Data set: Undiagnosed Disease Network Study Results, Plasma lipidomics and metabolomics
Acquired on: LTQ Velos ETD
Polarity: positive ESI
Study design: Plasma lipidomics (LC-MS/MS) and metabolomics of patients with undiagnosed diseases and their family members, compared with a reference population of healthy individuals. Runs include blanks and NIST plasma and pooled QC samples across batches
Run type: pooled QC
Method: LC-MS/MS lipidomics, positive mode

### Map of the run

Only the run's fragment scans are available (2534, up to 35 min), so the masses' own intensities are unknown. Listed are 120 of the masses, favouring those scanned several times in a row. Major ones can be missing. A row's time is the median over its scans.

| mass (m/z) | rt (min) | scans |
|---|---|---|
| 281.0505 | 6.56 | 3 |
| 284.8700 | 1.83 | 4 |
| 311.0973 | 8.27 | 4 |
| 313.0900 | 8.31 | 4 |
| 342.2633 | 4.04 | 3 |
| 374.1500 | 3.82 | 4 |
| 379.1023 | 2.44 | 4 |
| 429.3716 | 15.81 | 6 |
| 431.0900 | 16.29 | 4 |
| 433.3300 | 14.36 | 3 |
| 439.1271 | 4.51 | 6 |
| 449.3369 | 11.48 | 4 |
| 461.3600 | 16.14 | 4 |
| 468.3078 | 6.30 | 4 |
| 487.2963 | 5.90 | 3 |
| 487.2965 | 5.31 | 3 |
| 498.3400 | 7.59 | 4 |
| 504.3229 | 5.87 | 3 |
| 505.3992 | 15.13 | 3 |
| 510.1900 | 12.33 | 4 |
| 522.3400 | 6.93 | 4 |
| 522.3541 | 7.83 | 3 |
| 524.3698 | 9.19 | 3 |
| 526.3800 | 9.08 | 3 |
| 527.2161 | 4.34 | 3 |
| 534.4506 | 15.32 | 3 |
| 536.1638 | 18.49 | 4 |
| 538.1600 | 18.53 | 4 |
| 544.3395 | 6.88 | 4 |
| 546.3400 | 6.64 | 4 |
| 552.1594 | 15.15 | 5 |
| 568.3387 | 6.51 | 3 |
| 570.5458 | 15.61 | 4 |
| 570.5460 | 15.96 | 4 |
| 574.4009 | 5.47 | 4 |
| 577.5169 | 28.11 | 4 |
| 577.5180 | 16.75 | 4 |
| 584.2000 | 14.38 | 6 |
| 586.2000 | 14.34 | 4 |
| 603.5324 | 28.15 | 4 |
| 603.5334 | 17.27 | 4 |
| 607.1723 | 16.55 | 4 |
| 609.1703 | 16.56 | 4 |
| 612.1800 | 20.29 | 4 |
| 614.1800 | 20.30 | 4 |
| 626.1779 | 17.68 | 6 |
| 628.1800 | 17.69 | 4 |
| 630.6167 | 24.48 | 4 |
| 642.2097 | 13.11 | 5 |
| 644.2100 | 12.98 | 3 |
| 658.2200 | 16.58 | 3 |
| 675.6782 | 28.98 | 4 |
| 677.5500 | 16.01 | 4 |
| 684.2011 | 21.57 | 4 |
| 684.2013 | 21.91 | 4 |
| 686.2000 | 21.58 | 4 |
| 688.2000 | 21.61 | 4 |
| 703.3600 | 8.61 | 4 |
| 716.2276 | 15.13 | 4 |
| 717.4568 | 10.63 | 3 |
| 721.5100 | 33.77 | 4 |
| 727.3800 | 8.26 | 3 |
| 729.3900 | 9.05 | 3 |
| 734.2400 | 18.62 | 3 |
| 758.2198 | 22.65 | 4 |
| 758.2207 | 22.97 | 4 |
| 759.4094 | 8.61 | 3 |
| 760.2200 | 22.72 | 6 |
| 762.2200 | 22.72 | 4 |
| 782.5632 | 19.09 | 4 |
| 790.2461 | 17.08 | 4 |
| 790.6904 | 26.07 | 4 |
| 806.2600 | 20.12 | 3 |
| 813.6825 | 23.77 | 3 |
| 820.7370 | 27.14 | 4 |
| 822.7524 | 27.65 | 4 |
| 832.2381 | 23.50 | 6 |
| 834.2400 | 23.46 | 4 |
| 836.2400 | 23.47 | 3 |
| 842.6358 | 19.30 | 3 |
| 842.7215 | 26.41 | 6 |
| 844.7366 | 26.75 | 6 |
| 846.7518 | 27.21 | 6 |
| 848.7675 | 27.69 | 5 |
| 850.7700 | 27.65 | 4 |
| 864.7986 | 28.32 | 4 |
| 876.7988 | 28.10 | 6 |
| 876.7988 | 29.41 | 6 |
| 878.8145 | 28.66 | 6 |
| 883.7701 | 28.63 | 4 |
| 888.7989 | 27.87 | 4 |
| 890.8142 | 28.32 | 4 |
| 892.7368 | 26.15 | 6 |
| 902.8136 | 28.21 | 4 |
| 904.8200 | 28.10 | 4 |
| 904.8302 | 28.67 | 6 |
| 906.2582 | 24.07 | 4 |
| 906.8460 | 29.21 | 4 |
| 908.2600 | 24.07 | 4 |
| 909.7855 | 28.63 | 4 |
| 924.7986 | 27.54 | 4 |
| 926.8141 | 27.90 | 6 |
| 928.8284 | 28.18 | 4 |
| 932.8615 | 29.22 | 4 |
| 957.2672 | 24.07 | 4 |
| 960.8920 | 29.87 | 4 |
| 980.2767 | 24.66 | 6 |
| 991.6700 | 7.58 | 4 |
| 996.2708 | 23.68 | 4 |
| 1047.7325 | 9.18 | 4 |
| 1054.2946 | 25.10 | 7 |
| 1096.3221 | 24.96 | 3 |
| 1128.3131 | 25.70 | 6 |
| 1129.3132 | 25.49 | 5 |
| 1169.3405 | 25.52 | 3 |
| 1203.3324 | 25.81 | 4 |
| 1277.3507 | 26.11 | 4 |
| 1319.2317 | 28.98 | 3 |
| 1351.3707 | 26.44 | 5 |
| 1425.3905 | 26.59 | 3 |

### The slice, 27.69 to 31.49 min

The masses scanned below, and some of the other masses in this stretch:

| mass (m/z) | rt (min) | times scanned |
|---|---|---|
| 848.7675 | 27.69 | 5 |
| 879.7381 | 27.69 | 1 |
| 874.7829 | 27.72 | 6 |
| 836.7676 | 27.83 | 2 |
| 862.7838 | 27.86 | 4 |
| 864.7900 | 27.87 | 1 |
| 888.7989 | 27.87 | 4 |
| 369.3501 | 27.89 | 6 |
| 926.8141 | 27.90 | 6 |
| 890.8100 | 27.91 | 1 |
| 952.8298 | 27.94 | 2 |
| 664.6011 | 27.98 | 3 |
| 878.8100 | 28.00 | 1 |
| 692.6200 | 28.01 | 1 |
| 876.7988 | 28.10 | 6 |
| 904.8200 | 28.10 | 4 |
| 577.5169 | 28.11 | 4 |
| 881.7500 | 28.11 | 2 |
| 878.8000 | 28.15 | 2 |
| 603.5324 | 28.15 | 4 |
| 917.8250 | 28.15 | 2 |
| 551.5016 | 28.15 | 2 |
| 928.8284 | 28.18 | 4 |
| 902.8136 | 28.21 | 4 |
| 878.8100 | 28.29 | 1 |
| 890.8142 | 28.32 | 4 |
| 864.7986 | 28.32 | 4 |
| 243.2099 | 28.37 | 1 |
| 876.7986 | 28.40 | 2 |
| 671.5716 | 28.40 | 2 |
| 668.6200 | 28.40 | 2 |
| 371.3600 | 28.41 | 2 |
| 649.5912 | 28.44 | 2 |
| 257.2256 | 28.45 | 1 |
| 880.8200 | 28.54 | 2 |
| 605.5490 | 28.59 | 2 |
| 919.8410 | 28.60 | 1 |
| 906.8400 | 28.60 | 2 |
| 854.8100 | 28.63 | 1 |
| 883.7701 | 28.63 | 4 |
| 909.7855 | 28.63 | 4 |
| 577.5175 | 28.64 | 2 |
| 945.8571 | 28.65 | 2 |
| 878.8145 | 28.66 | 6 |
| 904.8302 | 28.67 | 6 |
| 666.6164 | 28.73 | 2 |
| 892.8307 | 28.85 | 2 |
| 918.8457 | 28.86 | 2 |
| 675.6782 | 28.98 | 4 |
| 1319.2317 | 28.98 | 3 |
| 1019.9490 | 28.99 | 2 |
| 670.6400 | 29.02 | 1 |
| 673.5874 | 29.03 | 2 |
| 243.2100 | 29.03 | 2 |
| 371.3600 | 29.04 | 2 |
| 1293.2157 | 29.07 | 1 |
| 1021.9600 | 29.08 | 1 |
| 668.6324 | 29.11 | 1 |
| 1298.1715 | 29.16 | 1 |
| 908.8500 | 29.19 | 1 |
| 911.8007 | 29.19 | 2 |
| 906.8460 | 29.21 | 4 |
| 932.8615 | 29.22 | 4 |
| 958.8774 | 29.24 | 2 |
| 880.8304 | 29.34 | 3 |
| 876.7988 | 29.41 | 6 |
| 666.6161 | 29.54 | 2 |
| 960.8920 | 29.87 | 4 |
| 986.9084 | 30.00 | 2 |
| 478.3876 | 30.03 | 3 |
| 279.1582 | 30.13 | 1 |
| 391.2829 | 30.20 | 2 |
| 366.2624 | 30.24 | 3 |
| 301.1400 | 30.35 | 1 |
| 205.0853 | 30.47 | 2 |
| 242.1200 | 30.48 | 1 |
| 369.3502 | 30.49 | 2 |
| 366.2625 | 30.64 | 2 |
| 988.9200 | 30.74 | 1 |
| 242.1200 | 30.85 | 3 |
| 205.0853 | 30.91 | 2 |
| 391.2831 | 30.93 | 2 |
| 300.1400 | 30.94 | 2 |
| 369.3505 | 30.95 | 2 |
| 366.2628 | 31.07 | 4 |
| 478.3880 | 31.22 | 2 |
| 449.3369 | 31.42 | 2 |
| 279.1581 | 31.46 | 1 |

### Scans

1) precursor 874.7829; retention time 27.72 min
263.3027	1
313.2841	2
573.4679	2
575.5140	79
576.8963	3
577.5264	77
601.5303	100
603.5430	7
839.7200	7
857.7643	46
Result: Ion formula C55H104NO6+; adduct and structure open.

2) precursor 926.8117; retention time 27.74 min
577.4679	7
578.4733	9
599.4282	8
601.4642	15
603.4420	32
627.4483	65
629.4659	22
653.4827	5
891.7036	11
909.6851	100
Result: Tentative composition C59H108NO6+. A better scan would help confirm this. Much of the strong signal is not assigned to this ion.

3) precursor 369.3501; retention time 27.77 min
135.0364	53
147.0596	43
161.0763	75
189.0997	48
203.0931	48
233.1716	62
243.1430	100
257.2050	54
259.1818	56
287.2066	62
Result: Ion formula C27H45+; adduct and structure open. A better scan would help confirm this. Much of the strong signal is not assigned to this ion.

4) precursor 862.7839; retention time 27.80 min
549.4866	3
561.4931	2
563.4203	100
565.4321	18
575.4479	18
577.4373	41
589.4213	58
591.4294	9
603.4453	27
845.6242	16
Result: Tentative composition C54H104NO6+. A better scan would help confirm this. Much of the strong signal is not assigned to this ion.

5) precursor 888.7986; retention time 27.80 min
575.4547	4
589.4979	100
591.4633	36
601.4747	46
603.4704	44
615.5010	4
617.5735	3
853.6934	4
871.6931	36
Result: Tentative composition C56H106NO6+. Much of the strong signal is not assigned to this ion.

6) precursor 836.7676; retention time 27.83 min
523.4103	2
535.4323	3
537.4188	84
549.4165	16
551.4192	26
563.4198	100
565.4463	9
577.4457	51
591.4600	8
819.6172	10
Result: Ion formula C52H102NO6+; adduct and structure open. A better scan would help confirm this. Much of the strong signal is not assigned to this ion.

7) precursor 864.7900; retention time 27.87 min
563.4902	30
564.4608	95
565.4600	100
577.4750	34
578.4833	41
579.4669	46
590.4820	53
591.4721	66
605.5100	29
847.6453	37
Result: Ion formula C54H104NO6+; adduct and structure open. The selected precursor is its M+2 isotope peak.

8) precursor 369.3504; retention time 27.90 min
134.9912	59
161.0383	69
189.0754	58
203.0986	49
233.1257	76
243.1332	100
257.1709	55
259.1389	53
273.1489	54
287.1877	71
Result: Ion formula C27H45+; adduct and structure open. A better scan would help confirm this. Much of the strong signal is not assigned to this ion.

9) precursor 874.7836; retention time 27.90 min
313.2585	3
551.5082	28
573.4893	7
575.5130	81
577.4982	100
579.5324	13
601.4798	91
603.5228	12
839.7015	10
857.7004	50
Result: Peaks explained: 579.5324 C37H71O4+, 573.4893 C37H65O4+. Tentative composition C55H104NO6+. Much of the strong signal is not assigned to this ion.

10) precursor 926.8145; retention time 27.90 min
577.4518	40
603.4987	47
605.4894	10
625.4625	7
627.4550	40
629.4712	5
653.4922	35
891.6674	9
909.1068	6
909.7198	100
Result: Tentative composition C59H108NO6+. Much of the strong signal is not assigned to this ion.

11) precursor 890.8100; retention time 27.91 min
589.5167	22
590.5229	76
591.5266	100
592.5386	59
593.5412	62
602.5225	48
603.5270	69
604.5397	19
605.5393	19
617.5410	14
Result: Tentative composition C56H106NO6+. The selected precursor is its M+2 isotope peak.

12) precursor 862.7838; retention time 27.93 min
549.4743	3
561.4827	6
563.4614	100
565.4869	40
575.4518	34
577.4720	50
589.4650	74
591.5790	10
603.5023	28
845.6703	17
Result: Tentative composition C54H104NO6+.

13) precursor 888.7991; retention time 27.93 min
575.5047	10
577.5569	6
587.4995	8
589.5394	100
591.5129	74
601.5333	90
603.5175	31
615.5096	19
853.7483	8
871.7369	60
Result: Tentative composition C56H106NO6+.

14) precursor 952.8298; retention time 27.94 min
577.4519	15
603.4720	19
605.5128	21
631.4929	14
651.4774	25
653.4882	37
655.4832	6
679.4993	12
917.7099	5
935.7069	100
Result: Assigned product ions: 631.4929 C39H67O6+, 605.5128 C38H69O5+. Tentative composition C61H110NO6+. Much of the strong signal is not assigned to this ion.

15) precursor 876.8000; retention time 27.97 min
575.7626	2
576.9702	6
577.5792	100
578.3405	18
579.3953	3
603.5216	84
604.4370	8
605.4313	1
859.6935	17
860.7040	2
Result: Tentative composition C55H106NO6+.

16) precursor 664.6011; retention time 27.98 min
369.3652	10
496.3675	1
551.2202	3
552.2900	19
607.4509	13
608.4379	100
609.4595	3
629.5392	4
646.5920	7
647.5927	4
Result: Tentative composition C45H78NO2+. A better scan would help confirm this. Much of the strong signal is not assigned to this ion.

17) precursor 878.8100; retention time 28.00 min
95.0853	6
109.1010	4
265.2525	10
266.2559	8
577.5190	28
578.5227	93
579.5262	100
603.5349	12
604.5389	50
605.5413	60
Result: Tentative composition C55H106NO6+. The selected precursor is its M+2 isotope peak.

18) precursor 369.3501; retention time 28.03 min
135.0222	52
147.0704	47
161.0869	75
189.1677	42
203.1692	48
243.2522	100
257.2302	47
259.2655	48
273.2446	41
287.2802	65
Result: Tentative composition C27H45+. A better scan would help confirm this. Much of the strong signal is not assigned to this ion.

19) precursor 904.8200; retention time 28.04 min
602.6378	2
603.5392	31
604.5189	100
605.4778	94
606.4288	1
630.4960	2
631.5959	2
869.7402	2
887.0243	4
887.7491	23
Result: Tentative composition C57H108NO6+. The selected precursor is its M+2 isotope peak.

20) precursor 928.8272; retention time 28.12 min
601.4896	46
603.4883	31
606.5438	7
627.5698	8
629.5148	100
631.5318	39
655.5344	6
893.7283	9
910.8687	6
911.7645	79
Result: Ion formula C59H110NO6+; adduct and structure open. A better scan would help confirm this.

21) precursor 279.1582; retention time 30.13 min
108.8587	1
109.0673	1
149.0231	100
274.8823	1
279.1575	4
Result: Likely formula C16H22O4 ([M+H]+, ion C16H23O4+). Class: Benzene and substituted derivatives.

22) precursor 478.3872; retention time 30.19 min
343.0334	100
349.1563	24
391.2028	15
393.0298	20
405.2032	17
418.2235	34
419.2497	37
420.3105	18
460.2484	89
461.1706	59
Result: Tentative composition C29H52NO4+. A better scan would help confirm this. Much of the strong signal is not assigned to this ion.

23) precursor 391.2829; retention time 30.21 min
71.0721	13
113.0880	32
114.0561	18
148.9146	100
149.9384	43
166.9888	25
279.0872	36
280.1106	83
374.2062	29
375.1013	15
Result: Tentative composition C24H39O4+. A better scan would help confirm this. Much of the strong signal is not assigned to this ion.

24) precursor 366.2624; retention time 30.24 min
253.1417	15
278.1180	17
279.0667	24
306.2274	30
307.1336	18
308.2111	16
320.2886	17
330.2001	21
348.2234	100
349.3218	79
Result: Tentative composition C21H36NO4+. Much of the strong signal is not assigned to this ion.

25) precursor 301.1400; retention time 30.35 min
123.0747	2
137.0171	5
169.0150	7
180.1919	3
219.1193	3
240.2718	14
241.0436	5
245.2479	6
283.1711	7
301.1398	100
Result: Tentative composition C16H22NaO4+. A better scan would help confirm this.

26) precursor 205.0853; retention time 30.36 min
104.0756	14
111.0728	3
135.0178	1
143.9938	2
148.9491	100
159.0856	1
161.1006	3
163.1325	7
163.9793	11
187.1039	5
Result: Tentative composition C12H13O3+. A better scan would help confirm this. Much of the strong signal is not assigned to this ion.

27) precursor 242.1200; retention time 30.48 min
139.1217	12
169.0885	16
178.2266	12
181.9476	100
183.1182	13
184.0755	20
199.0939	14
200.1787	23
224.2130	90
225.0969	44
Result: Tentative composition C12H20NO2S+. A better scan would help confirm this. Much of the strong signal is not assigned to this ion.

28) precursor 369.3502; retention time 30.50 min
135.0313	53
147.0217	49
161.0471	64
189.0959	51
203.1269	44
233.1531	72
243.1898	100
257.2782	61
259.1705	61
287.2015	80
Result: Ion formula C27H45+; adduct and structure open. A better scan would help confirm this. Much of the strong signal is not assigned to this ion.

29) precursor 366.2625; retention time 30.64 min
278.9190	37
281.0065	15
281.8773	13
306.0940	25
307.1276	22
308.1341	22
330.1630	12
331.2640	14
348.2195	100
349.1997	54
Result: Tentative composition C21H36NO4+. A better scan would help confirm this. Much of the strong signal is not assigned to this ion.

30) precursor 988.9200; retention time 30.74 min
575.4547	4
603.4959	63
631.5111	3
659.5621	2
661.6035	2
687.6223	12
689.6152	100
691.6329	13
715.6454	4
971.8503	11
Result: Tentative composition C63H120NO6+. The selected precursor is its M+2 isotope peak.

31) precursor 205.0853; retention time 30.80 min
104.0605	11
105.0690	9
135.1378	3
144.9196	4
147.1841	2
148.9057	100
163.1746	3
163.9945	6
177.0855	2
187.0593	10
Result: Tentative composition C12H13O3+. A better scan would help confirm this. Much of the strong signal is not assigned to this ion.

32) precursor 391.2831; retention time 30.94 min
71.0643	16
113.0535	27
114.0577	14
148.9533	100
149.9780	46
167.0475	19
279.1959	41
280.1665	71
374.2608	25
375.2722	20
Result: Ion formula C24H39O4+; adduct and structure open. A better scan would help confirm this. Much of the strong signal is not assigned to this ion.

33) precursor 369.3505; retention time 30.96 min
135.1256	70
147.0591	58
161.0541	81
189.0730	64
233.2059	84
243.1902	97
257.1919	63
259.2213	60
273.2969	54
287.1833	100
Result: Ion formula C27H45+; adduct and structure open. A better scan would help confirm this. Much of the strong signal is not assigned to this ion.

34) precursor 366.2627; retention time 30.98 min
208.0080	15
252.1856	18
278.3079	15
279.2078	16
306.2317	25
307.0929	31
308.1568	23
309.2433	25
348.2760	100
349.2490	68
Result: Tentative composition C21H36NO4+. Much of the strong signal is not assigned to this ion.

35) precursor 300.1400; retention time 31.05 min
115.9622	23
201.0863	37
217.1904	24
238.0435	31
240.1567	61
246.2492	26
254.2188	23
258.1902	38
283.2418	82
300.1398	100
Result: No annotation.

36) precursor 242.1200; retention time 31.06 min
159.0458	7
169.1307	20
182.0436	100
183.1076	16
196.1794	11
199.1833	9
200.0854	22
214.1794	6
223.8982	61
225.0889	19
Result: Tentative composition C12H20NO2S+. A better scan would help confirm this. Much of the strong signal is not assigned to this ion.

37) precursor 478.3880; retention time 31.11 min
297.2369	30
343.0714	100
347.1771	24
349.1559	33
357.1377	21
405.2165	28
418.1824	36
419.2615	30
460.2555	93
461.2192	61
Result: Tentative composition C29H52NO4+. Much of the strong signal is not assigned to this ion.

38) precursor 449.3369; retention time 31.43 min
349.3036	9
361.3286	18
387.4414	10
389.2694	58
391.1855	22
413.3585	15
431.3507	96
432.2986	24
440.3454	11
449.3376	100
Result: Tentative composition C26H45N2O4+. A better scan would help confirm this.

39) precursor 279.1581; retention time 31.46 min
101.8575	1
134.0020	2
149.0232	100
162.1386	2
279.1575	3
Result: Likely formula C16H22O4 ([M+H]+, ion C16H23O4+). Class: Benzene and substituted derivatives.
Candidates for C16H22O4 [M+H]+, with the chance of each: Octyl hydrogen phthalate, CCCCCCCCOC(=O)c1ccccc1C(=O)O, p=0.26; Dibutyl phthalate, CCCCOC(=O)c1ccccc1C(=O)OCCCC, p=0.07; Diisobutyl phthalate, CC(C)COC(=O)c1ccccc1C(=O)OCC(C)C, p=0.06; none of these, p=0.61

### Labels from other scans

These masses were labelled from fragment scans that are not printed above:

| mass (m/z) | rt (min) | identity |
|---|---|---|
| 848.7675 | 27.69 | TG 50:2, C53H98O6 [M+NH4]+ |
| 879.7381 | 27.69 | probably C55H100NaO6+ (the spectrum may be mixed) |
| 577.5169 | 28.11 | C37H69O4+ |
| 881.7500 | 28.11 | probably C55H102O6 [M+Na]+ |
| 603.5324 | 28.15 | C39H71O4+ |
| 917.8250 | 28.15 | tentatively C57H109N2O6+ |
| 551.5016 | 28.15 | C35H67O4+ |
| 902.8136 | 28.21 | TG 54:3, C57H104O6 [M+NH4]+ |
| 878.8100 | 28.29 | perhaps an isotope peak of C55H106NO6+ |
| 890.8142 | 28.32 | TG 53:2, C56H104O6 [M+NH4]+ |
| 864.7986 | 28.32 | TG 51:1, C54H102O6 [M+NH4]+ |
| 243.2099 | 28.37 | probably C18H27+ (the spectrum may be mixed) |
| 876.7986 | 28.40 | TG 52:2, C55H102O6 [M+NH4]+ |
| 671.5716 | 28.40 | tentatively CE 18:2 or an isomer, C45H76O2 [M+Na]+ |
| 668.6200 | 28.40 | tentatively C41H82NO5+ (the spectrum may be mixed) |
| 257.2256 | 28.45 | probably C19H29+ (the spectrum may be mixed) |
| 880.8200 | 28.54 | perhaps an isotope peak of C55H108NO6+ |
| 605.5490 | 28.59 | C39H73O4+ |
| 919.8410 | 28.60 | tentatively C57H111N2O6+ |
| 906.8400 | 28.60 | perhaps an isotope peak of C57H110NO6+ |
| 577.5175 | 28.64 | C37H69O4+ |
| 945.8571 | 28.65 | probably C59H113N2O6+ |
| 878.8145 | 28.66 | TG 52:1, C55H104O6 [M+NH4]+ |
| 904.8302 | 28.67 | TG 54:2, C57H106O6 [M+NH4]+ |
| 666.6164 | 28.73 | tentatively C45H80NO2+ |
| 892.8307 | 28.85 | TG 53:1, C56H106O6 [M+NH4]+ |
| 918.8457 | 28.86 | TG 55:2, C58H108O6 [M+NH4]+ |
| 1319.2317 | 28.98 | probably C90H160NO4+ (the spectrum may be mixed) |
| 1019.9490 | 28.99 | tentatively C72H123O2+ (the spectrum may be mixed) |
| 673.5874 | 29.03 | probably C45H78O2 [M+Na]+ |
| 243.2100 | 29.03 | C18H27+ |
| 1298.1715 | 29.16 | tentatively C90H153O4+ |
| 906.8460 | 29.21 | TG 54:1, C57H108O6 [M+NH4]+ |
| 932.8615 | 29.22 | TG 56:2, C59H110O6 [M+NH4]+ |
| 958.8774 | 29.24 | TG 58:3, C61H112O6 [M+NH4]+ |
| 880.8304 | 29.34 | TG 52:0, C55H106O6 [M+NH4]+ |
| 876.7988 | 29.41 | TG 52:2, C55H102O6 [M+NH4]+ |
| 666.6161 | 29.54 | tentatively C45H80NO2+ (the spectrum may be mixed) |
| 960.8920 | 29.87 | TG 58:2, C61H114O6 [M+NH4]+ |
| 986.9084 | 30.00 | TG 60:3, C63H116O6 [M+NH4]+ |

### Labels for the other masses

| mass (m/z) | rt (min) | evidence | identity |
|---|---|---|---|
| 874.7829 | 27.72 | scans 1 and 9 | probably C55H104NO6+ |
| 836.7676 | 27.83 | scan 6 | probably C52H102NO6+ (the spectrum may be mixed) |
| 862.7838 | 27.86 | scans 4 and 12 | tentatively C54H104NO6+ (the spectrum may be mixed) |
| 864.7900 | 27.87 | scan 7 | perhaps an isotope peak of C54H104NO6+ |
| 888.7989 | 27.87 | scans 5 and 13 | tentatively C56H106NO6+ (the spectrum may be mixed) |
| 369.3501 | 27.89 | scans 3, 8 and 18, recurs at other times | probably C27H45+ (the spectrum may be mixed) (perhaps background, or a peak's tail) |
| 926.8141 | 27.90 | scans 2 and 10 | tentatively C59H108NO6+ (the spectrum may be mixed) |
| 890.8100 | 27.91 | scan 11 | perhaps an isotope peak of C56H106NO6+ |
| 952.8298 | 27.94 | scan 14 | tentatively C61H110NO6+ (the spectrum may be mixed) |
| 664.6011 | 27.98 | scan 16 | tentatively C45H78NO2+ (the spectrum may be mixed) |
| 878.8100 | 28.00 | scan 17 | perhaps an isotope peak of C55H106NO6+ |
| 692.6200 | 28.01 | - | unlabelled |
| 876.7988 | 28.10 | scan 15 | tentatively C55H106NO6+ |
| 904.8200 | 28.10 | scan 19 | perhaps an isotope peak of C57H108NO6+ |
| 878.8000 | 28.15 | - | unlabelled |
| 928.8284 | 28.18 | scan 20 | probably C59H110NO6+ |
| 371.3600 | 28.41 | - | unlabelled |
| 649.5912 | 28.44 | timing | probably [M+H]+ of the molecule that gives 671.5716 (tentatively CE 18:2 or an isomer) |
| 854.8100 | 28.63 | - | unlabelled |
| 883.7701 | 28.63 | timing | probably [M+Na]+ of the molecule that gives 878.8145 (TG 52:1) |
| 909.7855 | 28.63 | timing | probably [M+Na]+ of the molecule that gives 904.8302 (TG 54:2) |
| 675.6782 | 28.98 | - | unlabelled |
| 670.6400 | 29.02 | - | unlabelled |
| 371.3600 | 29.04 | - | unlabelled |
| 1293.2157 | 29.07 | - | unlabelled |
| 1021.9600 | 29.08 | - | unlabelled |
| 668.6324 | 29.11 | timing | probably [M+NH4]+ of the molecule that gives 673.5874 (C45H78O2) |
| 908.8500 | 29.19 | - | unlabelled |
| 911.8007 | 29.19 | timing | probably [M+Na]+ of the molecule that gives 906.8460 (TG 54:1) |
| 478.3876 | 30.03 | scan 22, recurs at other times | tentatively C29H52NO4+ (the spectrum may be mixed) (perhaps background, or a peak's tail) |
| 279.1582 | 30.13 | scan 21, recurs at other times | probably C16H22O4 [M+H]+ (perhaps background, or a peak's tail) |
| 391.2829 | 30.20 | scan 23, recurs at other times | tentatively C24H39O4+ (the spectrum may be mixed) (perhaps background, or a peak's tail) |
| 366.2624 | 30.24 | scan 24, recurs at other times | tentatively C21H36NO4+ (the spectrum may be mixed) (perhaps background, or a peak's tail) |
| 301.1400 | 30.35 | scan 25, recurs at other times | tentatively C16H22NaO4+ (perhaps background, or a peak's tail) |
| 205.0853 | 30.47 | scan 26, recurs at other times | tentatively C12H13O3+ (the spectrum may be mixed) (perhaps background, or a peak's tail) |
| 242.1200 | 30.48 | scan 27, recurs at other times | tentatively C12H20NO2S+ (the spectrum may be mixed) (perhaps background, or a peak's tail) |
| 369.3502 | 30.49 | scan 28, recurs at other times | probably C27H45+ (the spectrum may be mixed) (perhaps background, or a peak's tail) |
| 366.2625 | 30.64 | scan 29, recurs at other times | tentatively C21H36NO4+ (the spectrum may be mixed) (perhaps background, or a peak's tail) |
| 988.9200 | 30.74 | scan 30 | perhaps an isotope peak of C63H120NO6+ |
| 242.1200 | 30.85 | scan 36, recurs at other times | tentatively C12H20NO2S+ (the spectrum may be mixed) (perhaps background, or a peak's tail) |
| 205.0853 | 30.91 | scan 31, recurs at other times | tentatively C12H13O3+ (the spectrum may be mixed) (perhaps background, or a peak's tail) |
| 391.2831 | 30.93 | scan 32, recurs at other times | probably C24H39O4+ (the spectrum may be mixed) (perhaps background, or a peak's tail) |
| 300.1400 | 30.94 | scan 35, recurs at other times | unlabelled (perhaps background, or a peak's tail) |
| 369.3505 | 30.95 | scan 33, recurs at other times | probably C27H45+ (the spectrum may be mixed) (perhaps background, or a peak's tail) |
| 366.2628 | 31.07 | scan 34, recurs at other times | tentatively C21H36NO4+ (the spectrum may be mixed) (perhaps background, or a peak's tail) |
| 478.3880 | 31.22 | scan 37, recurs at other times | tentatively C29H52NO4+ (the spectrum may be mixed) (perhaps background, or a peak's tail) |
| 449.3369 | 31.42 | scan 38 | tentatively C26H45N2O4+ |
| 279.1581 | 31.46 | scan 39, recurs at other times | probably C16H22O4 [M+H]+ (perhaps background, or a peak's tail) |

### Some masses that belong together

- At 28.40 min, 2 masses probably come from one molecule, tentatively CE 18:2 or an isomer (C45H76O2): 671.5716 [M+Na]+ and 649.5912 [M+H]+.
- At 28.66 min, 2 masses probably come from one molecule, TG 52:1 (C55H104O6): 878.8145 [M+NH4]+ and 883.7701 [M+Na]+.
- At 28.67 min, 2 masses probably come from one molecule, TG 54:2 (C57H106O6): 904.8302 [M+NH4]+ and 909.7855 [M+Na]+.
- At 29.03 min, 2 masses probably come from one molecule, C45H78O2: 673.5874 [M+Na]+ and 668.6324 [M+NH4]+.
- At 29.21 min, 2 masses probably come from one molecule, TG 54:1 (C57H108O6): 906.8460 [M+NH4]+ and 911.8007 [M+Na]+.